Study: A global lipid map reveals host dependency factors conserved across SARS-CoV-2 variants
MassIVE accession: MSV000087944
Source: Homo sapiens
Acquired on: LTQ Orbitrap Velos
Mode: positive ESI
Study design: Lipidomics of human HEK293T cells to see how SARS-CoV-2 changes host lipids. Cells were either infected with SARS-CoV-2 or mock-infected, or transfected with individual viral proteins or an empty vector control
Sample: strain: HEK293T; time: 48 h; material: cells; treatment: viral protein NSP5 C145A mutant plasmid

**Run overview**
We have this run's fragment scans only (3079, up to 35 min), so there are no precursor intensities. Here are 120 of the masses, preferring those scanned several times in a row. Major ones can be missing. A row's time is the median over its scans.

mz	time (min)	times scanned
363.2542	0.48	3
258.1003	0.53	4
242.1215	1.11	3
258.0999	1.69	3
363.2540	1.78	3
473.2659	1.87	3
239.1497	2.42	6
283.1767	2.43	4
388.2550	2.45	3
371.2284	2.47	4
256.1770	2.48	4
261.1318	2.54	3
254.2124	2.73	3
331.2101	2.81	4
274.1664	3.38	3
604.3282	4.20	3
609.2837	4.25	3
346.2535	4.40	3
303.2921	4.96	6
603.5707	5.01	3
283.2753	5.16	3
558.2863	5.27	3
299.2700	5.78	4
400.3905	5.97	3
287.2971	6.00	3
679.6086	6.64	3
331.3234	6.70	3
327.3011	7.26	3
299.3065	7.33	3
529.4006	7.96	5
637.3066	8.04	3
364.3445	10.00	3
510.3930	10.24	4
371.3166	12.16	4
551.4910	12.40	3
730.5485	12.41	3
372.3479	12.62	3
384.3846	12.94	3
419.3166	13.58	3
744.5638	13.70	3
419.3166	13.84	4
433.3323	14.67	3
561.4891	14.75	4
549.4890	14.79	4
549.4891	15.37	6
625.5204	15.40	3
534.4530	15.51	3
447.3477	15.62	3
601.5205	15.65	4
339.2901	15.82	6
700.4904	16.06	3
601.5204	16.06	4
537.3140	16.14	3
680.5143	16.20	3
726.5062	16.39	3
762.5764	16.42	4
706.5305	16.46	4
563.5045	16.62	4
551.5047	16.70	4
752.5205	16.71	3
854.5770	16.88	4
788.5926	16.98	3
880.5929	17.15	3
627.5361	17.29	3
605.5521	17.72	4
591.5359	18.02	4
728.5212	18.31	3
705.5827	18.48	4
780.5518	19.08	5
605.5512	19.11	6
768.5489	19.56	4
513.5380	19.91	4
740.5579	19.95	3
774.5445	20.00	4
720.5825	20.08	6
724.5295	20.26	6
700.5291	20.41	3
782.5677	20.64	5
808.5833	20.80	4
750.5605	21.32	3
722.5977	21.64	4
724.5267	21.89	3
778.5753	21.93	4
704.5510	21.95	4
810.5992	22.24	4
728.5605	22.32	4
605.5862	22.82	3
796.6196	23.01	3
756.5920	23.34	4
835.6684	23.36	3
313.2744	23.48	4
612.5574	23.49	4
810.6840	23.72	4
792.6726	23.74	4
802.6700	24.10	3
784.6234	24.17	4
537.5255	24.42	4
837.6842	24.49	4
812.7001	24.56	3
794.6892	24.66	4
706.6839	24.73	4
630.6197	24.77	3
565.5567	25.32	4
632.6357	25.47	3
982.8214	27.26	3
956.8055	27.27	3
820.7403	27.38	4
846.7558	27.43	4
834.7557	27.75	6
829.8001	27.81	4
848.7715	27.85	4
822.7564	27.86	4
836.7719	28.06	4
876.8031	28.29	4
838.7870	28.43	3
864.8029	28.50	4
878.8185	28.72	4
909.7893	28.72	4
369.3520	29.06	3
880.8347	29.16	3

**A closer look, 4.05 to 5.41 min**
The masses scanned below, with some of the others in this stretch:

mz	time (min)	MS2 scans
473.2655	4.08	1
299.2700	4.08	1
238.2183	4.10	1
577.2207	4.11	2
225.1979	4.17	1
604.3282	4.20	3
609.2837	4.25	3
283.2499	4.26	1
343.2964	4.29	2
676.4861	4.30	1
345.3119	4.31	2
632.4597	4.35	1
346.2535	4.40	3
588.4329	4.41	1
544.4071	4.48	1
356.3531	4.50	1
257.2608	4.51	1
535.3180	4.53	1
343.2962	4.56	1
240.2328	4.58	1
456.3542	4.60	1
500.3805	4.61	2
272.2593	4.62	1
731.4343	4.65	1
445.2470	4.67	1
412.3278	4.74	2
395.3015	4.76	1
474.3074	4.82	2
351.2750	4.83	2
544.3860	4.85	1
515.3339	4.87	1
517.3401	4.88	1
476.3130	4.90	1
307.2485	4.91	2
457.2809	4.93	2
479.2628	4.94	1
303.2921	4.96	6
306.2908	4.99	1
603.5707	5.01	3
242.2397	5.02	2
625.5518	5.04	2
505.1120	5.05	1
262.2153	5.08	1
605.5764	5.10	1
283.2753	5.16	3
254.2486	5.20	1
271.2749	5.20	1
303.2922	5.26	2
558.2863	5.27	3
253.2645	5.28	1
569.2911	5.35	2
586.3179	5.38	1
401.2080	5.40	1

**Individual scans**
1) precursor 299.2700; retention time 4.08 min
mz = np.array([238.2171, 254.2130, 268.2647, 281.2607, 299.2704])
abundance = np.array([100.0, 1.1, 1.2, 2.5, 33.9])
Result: Ion C17H35N2O2+, likely [M+H]+ of C17H34N2O2; structure open.
Possible structures for C17H34N2O2 [M+H]+ (probability):
OCCN1CCC(CCCC2CCN(CCO)CC2)CC1 17%
CCC=CCCCCCCCC(=O)NCCC[N+](C)(C)[O-] (in silico) 14%
something else 69%
Assigned peaks:
299.2704 C17H35N2O2+ (precursor)
238.2171 C15H28NO+ loss of C2H7NO

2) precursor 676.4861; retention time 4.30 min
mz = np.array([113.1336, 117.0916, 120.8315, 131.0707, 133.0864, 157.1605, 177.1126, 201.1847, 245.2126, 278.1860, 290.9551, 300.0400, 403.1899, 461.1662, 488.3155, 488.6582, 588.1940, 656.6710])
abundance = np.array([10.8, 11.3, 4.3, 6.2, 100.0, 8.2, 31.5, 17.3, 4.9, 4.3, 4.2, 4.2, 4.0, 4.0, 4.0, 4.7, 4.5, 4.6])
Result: By mass alone: 133.0864 C6H13O3+, 131.0707 C6H11O3+, 117.0916 C6H13O2+. Commonly read as 133.0864 (polyethylene glycol unit), though other structures fit. No formula scored well. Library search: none.

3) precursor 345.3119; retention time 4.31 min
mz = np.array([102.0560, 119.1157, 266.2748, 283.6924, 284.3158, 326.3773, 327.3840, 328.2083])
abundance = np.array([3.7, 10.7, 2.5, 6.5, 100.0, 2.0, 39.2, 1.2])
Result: Best ion formula, uncertain: C19H41N2O3+. This scan alone may not settle the call.

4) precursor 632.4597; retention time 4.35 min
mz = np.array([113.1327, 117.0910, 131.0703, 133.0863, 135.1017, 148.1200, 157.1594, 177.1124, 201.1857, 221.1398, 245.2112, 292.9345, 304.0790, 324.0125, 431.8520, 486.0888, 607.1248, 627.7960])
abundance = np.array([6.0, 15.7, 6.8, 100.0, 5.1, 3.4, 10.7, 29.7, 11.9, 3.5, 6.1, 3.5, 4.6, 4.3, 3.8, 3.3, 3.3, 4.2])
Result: Tentatively CCCCCCCCOCCOCCOCCOCCOCCOCCOCCOCCOCCOCCOCCO (C30H62O12, [M+NH4]+). Likely class: Organooxygen compounds.
Possible structures for C30H62O12 [M+NH4]+ (probability):
CCCCCCCCOCCOCCOCCOCCOCCOCCOCCOCCOCCOCCOCCO 64%
something else 36%
Assigned peaks:
245.2112 C14H29O3+
201.1857 C12H25O2+
177.1124 C8H17O4+
157.1594 C10H21O+
135.1017 C6H15O3+
133.0863 C6H13O3+
131.0703 C6H11O3+
117.0910 C6H13O2+
113.1327 C8H17+

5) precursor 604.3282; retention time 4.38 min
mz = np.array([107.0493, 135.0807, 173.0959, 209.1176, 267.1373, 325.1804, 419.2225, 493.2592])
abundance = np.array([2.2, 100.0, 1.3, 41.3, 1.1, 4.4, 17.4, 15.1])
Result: [M+NH4]+ of C36H42O7, probably CC(C)(c1ccc(O)cc1)c1ccc(OCC(O)COc2ccc(C(C)(C)c3ccc(OCC(O)CO)cc3)cc2)cc1.
Possible structures for C36H42O7 [M+NH4]+ (probability):
CC(C)(c1ccc(O)cc1)c1ccc(OCC(O)COc2ccc(C(C)(C)c3ccc(OCC(O)CO)cc3)cc2)cc1 75%
CC(C)(c1ccc(OCC(O)CO)cc1)c1ccc(Oc2ccc(C(C)(C)c3ccc(OCC(O)CO)cc3)cc2)cc1 4%
something else 21%
Assigned peaks:
493.2592 C30H37O6+
419.2225 C27H31O4+
325.1804 C21H25O3+
209.1176 C12H17O3+ (piece *C(C)(C)c1ccc(OCC(O)CO)cc1)
135.0807 C9H11O+ (piece *C(C)(C)c1ccc(O)cc1)

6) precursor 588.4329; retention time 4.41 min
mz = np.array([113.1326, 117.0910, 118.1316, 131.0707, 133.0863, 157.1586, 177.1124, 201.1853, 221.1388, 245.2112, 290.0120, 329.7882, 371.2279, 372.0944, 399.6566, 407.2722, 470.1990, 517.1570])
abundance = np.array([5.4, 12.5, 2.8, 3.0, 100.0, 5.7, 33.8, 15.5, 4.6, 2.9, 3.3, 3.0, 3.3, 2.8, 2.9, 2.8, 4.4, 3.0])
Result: Tentatively CCCCCCCCOCCOCCOCCOCCOCCOCCOCCOCCOCCOCCO (C28H58O11, [M+NH4]+). Likely class: Organooxygen compounds.
Possible structures for C28H58O11 [M+NH4]+ (probability):
CCCCCCCCOCCOCCOCCOCCOCCOCCOCCOCCOCCOCCO 59%
CCCCC(CC)COCCOCCOCCOCCOCCOCCOCCOCCOCCOCCO 5%
something else 36%
Assigned peaks:
221.1388 C10H21O5+
201.1853 C12H25O2+
177.1124 C8H17O4+
157.1586 C10H21O+
133.0863 C6H13O3+
117.0910 C6H13O2+
113.1326 C8H17+

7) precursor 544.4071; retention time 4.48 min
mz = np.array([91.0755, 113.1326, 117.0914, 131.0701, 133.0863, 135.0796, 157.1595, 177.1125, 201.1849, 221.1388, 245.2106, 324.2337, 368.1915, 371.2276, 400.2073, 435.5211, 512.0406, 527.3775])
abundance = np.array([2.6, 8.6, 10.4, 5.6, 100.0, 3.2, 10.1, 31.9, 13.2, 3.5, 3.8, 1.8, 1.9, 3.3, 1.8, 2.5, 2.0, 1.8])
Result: Tentatively CCCCCCCCOCCOCCOCCOCCOCCOCCOCCOCCOCCO (C26H54O10, [M+NH4]+). Likely class: Organooxygen compounds.
Possible structures for C26H54O10 [M+NH4]+ (probability):
CCCCCCCCOCCOCCOCCOCCOCCOCCOCCOCCOCCO 54%
CCCCC(CC)COCCOCCOCCOCCOCCOCCOCCOCCOCCO 6%
something else 40%
Assigned peaks:
201.1849 C12H25O2+
177.1125 C8H17O4+
157.1595 C10H21O+
133.0863 C6H13O3+
131.0701 C6H11O3+
117.0914 C6H13O2+
113.1326 C8H17+

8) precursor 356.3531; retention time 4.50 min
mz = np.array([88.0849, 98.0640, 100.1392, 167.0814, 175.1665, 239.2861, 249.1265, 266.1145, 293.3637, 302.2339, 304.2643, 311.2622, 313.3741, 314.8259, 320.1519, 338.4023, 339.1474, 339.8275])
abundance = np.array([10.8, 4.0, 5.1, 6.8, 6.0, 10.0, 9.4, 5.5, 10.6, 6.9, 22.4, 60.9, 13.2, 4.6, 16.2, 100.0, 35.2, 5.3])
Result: Best ion formula, uncertain: C22H46NO2+. Some main peaks are unassigned, so the spectrum may be mixed.

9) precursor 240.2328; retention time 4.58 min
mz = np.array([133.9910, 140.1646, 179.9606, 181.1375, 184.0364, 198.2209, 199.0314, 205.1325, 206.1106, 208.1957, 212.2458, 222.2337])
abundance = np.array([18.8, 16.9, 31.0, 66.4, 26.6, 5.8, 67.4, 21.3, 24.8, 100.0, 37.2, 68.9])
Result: Best ion formula, uncertain: C15H30NO+. This scan alone may not settle the call. Some main peaks are unassigned, so the spectrum may be mixed.

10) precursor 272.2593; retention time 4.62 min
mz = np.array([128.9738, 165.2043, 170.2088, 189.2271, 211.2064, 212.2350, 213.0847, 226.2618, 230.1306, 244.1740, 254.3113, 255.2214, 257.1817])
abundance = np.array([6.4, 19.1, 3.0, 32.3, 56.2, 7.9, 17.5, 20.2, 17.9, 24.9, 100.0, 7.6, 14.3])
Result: Ion formula C16H34NO2+; adduct and structure open. Some main peaks are unassigned, so the spectrum may be mixed.

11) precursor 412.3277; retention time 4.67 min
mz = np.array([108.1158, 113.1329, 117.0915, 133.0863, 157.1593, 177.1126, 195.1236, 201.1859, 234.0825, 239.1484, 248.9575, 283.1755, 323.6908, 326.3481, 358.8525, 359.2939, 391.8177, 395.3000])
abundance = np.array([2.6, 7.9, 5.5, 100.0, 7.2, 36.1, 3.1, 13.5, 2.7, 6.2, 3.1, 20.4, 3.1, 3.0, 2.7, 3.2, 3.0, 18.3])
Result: Tentatively CCCCCCCCOCCOCCOCCOCCOCCOCCO (C20H42O7, [M+NH4]+). Likely class: Organooxygen compounds.
Possible structures for C20H42O7 [M+NH4]+ (probability):
CCCCCCCCOCCOCCOCCOCCOCCOCCO 54%
something else 46%
Assigned peaks:
395.3000 C20H43O7+ loss of NH3
283.1755 C12H27O7+
201.1859 C12H25O2+
177.1126 C8H17O4+
157.1593 C10H21O+
133.0863 C6H13O3+
117.0915 C6H13O2+
113.1329 C8H17+

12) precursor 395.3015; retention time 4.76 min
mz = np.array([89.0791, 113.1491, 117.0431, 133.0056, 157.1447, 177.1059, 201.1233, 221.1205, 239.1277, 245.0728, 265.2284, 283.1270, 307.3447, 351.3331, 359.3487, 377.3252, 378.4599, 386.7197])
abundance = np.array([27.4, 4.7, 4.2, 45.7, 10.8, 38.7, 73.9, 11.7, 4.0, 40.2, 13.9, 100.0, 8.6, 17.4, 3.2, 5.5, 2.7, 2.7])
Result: Appears at about the same time as scan 11, and the two masses fit one molecule, C20H42O7, as [M+NH4]+ there and [M+H]+ here. The ion is then C20H43O7+.

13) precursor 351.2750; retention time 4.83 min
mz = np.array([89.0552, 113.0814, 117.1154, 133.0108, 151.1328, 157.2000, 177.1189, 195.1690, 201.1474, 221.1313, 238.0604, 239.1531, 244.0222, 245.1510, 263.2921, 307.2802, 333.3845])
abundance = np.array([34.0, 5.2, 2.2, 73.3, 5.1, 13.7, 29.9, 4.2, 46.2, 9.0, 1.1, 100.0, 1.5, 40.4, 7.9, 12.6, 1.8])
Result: Best ion formula, uncertain: C18H39O6+. Some main peaks are unassigned, so the spectrum may be mixed.

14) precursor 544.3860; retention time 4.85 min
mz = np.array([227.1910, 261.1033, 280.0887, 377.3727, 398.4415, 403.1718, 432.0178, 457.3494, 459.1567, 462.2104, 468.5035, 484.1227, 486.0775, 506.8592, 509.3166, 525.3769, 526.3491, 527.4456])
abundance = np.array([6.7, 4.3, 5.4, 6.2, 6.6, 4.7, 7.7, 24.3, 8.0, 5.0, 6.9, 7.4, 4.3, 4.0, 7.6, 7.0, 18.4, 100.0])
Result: Best ion formula, uncertain: C29H54NO8+. This scan alone may not settle the call. Some main peaks are unassigned, so the spectrum may be mixed.

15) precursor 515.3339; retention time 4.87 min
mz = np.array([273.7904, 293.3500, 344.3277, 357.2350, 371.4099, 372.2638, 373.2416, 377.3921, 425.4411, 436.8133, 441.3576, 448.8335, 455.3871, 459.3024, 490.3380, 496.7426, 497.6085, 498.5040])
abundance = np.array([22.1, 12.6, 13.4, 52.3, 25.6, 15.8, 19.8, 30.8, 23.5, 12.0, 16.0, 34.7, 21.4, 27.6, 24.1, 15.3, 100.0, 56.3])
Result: Ion formula C26H47N2O8+; adduct and structure open. This ion alone may not settle the call. Some main peaks are unassigned, so the spectrum may be mixed.

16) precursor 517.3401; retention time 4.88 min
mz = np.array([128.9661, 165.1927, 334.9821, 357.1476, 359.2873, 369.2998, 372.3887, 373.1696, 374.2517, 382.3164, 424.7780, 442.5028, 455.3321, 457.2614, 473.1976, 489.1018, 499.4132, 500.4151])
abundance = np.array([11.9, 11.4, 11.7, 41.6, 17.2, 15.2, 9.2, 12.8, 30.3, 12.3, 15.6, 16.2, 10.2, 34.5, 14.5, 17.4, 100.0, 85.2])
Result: Best ion formula, uncertain: C28H45N4O5+. This scan alone may not settle the call. Some main peaks are unassigned, so the spectrum may be mixed.

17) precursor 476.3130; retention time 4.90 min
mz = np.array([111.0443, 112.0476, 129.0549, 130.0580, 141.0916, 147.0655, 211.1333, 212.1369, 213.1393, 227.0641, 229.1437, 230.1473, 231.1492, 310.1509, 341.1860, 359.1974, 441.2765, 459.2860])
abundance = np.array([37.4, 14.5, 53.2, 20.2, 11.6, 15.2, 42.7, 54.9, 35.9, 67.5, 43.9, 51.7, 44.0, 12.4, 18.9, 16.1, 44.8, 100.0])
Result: Best ion formula, uncertain: C24H44NO8+. The selected precursor is its M+2 isotope peak.

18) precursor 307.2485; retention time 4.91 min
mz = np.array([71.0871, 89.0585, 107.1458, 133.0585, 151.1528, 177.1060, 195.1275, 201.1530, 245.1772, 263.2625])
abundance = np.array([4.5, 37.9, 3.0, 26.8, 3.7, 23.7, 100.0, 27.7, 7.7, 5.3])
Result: Best ion formula, uncertain: C16H35O5+. Some main peaks are unassigned, so the spectrum may be mixed.

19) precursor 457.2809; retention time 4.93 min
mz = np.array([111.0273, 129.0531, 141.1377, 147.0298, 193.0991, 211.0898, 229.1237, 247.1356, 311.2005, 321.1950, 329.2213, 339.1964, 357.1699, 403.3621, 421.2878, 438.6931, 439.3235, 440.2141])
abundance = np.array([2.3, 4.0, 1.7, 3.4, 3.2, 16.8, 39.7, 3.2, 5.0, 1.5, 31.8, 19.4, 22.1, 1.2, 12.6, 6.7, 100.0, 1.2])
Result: Best ion formula, uncertain: C24H41O8+. This scan alone may not settle the call. Some main peaks are unassigned, so the spectrum may be mixed.

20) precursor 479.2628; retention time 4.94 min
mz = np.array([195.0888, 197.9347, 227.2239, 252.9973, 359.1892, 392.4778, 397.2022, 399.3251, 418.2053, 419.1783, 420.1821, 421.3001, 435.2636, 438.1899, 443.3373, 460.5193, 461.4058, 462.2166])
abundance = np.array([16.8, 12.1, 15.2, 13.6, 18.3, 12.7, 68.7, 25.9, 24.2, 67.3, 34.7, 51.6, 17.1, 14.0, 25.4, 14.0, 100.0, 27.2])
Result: Best ion formula, uncertain: C24H40NaO8+. This ion alone may not settle the call. Some main peaks are unassigned, so the spectrum may be mixed.

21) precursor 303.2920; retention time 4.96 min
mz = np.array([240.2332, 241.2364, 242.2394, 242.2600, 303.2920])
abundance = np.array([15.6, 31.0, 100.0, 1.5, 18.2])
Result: Best ion formula, uncertain: C17H37N2O2+. The selected precursor is its M+2 isotope peak.

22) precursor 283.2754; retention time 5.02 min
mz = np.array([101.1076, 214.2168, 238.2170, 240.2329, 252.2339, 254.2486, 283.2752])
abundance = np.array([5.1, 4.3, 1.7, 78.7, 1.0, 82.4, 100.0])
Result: Ion C17H35N2O+, likely [M+H]+ of C17H34N2O; structure open.
Possible structures for C17H34N2O [M+H]+ (probability):
1-(1,4-diazepan-1-yl)dodecan-1-one, CCCCCCCCCCCC(=O)N1CCCNCC1 10%
N-methyl-N-pyrrolidin-3-yldodecanamide, CCCCCCCCCCCC(=O)N(C)C1CCNC1 4%
something else 86%
Assigned peaks:
283.2752 C17H35N2O+ (precursor)
254.2486 C16H32NO+ loss of CH3N
240.2329 C15H30NO+ loss of C2H5N
214.2168 C13H28NO+ loss of C4H7N
101.1076 C5H13N2+

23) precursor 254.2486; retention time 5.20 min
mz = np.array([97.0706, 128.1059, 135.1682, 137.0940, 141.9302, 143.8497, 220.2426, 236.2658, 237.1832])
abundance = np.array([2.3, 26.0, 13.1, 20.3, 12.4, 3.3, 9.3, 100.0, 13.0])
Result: Ion formula C16H32NO+; adduct and structure open. This ion alone may not settle the call. Some main peaks are unassigned, so the spectrum may be mixed.

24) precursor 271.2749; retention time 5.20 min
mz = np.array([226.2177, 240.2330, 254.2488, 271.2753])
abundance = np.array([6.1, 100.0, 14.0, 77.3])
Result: Ion C16H35N2O+, likely [M+H]+ of C16H34N2O; structure open.
Assigned peaks:
271.2753 C16H35N2O+ (precursor)
254.2488 C16H32NO+ loss of NH3
240.2330 C15H30NO+ loss of CH5N
226.2177 C14H28NO+ loss of C2H7N

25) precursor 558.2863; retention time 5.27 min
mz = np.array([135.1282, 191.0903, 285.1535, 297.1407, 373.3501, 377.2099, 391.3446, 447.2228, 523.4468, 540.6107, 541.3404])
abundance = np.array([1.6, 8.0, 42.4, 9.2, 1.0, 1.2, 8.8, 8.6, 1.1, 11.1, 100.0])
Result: Ion formula C34H40NO6+; adduct and structure open. This scan alone may not settle the call. Some main peaks are unassigned, so the spectrum may be mixed.

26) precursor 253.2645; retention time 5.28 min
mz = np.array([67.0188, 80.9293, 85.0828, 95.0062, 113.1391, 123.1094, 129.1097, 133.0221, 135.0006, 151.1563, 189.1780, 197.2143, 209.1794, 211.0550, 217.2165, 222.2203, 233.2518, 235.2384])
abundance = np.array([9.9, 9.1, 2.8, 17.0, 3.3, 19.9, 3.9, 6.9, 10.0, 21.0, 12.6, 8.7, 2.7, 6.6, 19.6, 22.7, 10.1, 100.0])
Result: Ion formula C16H33N2+; adduct and structure open. This ion alone may not settle the call. Some main peaks are unassigned, so the spectrum may be mixed.

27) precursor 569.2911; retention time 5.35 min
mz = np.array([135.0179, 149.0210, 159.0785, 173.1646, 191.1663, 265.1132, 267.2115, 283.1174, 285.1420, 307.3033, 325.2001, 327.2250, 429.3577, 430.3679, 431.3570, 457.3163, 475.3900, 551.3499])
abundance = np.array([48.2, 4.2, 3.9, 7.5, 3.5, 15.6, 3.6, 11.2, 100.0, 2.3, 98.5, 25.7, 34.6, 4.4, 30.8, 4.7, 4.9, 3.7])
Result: Best ion formula, uncertain: C36H41O6+. This scan alone may not settle the call. Some main peaks are unassigned, so the spectrum may be mixed.

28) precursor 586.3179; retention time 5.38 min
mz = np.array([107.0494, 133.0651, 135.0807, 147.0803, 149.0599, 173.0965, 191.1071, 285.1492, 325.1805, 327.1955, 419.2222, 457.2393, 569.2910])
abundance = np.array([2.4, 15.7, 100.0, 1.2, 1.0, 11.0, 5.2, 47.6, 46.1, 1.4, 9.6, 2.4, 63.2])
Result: Tentatively CC(C)(c1ccc(O)cc1)c1ccc(OCC(O)COc2ccc(C(C)(C)c3ccc(OCC4CO4)cc3)cc2)cc1 or a related isomer (C36H40O6, [M+NH4]+). Likely class: Benzene and substituted derivatives.
Possible structures for C36H40O6 [M+NH4]+ (probability):
CC(C)(c1ccc(O)cc1)c1ccc(OCC(O)COc2ccc(C(C)(C)c3ccc(OCC4CO4)cc3)cc2)cc1 39%
CC1(C)c2ccc(cc2)OCC(O)COc2ccc(cc2)C(C)(C)c2ccc(cc2)OCC(O)COc2ccc1cc2 32%
something else 29%
Assigned peaks:
569.2910 C36H41O6+ loss of NH3
419.2222 C27H31O4+
325.1805 C21H25O3+
285.1492 C18H21O3+
191.1071 C12H15O2+
173.0965 C12H13O+
135.0807 C9H11O+
133.0651 C9H9O+

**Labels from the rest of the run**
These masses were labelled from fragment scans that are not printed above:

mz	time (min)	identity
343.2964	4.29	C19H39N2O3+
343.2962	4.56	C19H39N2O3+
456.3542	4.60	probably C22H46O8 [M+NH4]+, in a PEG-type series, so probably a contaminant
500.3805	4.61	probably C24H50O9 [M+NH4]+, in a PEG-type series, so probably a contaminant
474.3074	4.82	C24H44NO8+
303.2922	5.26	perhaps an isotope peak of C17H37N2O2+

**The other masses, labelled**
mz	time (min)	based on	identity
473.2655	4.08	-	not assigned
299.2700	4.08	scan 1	probably C17H34N2O2 [M+H]+
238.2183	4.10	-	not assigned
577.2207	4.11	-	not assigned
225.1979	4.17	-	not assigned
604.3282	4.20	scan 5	likely CC(C)(c1ccc(O)cc1)c1ccc(OCC(O)COc2ccc(C(C)(C)c3ccc(OCC(O)CO)cc3)cc2)cc1, C36H42O7 [M+NH4]+, usually a lab contaminant
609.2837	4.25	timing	probably [M+Na]+ of the molecule that gives 604.3282 (C36H42O7), usually a lab contaminant
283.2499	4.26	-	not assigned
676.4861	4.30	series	likely an ethoxylated polymer, one of a series with steps of C2H4O
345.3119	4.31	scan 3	tentatively C19H41N2O3+
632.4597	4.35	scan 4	tentatively CCCCCCCCOCCOCCOCCOCCOCCOCCOCCOCCOCCOCCOCCO, C30H62O12 [M+NH4]+, usually a lab contaminant
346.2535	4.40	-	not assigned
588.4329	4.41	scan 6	tentatively CCCCCCCCOCCOCCOCCOCCOCCOCCOCCOCCOCCOCCO, C28H58O11 [M+NH4]+, usually a lab contaminant
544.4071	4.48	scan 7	tentatively CCCCCCCCOCCOCCOCCOCCOCCOCCOCCOCCOCCO, C26H54O10 [M+NH4]+, usually a lab contaminant
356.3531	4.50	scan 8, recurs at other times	tentatively C22H46NO2+ (the spectrum may be mixed) (perhaps background, or a peak's tail)
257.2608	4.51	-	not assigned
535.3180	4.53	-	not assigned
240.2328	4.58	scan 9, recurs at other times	tentatively C15H30NO+ (the spectrum may be mixed) (perhaps background, or a peak's tail)
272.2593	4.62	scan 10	probably C16H34NO2+ (the spectrum may be mixed)
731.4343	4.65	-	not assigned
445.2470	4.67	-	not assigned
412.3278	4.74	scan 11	tentatively CCCCCCCCOCCOCCOCCOCCOCCOCCO, C20H42O7 [M+NH4]+, usually a lab contaminant
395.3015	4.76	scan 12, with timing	probably [M+H]+ of the molecule that gives 412.3278 (tentatively CCCCCCCCOCCOCCOCCOCCOCCOCCO), usually a lab contaminant
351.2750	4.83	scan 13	tentatively C18H39O6+ (the spectrum may be mixed)
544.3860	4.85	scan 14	tentatively C29H54NO8+ (the spectrum may be mixed)
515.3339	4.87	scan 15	probably C26H47N2O8+ (the spectrum may be mixed)
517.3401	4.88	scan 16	tentatively C28H45N4O5+ (the spectrum may be mixed)
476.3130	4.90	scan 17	perhaps an isotope peak of C24H44NO8+
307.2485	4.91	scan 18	tentatively C16H35O5+ (the spectrum may be mixed)
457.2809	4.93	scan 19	tentatively C24H41O8+ (the spectrum may be mixed)
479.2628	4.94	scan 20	tentatively C24H40NaO8+ (the spectrum may be mixed)
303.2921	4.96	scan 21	perhaps an isotope peak of C17H37N2O2+
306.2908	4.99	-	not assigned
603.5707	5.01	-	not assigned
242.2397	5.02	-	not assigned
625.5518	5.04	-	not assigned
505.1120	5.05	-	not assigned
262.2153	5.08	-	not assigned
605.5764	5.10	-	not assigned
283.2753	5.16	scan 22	probably C17H34N2O [M+H]+
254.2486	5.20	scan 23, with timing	probably [M+H-NH3]+ of the molecule that gives 271.2749 (C16H34N2O)
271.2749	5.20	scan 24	probably C16H34N2O [M+H]+
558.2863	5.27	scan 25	probably C34H40NO6+ (the spectrum may be mixed)
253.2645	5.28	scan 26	probably C16H33N2+ (the spectrum may be mixed)
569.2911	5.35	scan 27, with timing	probably [M+H]+ of the molecule that gives 586.3179 (C36H40O6), usually a lab contaminant
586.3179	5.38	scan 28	tentatively CC(C)(c1ccc(O)cc1)c1ccc(OCC(O)COc2ccc(C(C)(C)c3ccc(OCC4CO4)cc3)cc2)cc1 or an isomer, C36H40O6 [M+NH4]+, usually a lab contaminant
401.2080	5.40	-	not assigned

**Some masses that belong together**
- At 4.20 min, 2 masses probably come from one molecule, likely CC(C)(c1ccc(O)cc1)c1ccc(OCC(O)COc2ccc(C(C)(C)c3ccc(OCC(O)CO)cc3)cc2)cc1 (C36H42O7), usually a lab contaminant: 604.3282 [M+NH4]+ and 609.2837 [M+Na]+.
- At 4.74 min, 2 masses probably come from one molecule, tentatively CCCCCCCCOCCOCCOCCOCCOCCOCCO (C20H42O7), usually a lab contaminant: 412.3278 [M+NH4]+ and 395.3015 [M+H]+.
- At 5.20 min, 2 masses probably come from one molecule, C16H34N2O: 271.2749 [M+H]+ and 254.2486 [M+H-NH3]+.
- At 5.38 min, 2 masses probably come from one molecule, tentatively CC(C)(c1ccc(O)cc1)c1ccc(OCC(O)COc2ccc(C(C)(C)c3ccc(OCC4CO4)cc3)cc2)cc1 or an isomer (C36H40O6), usually a lab contaminant: 586.3179 [M+NH4]+ and 569.2911 [M+H]+.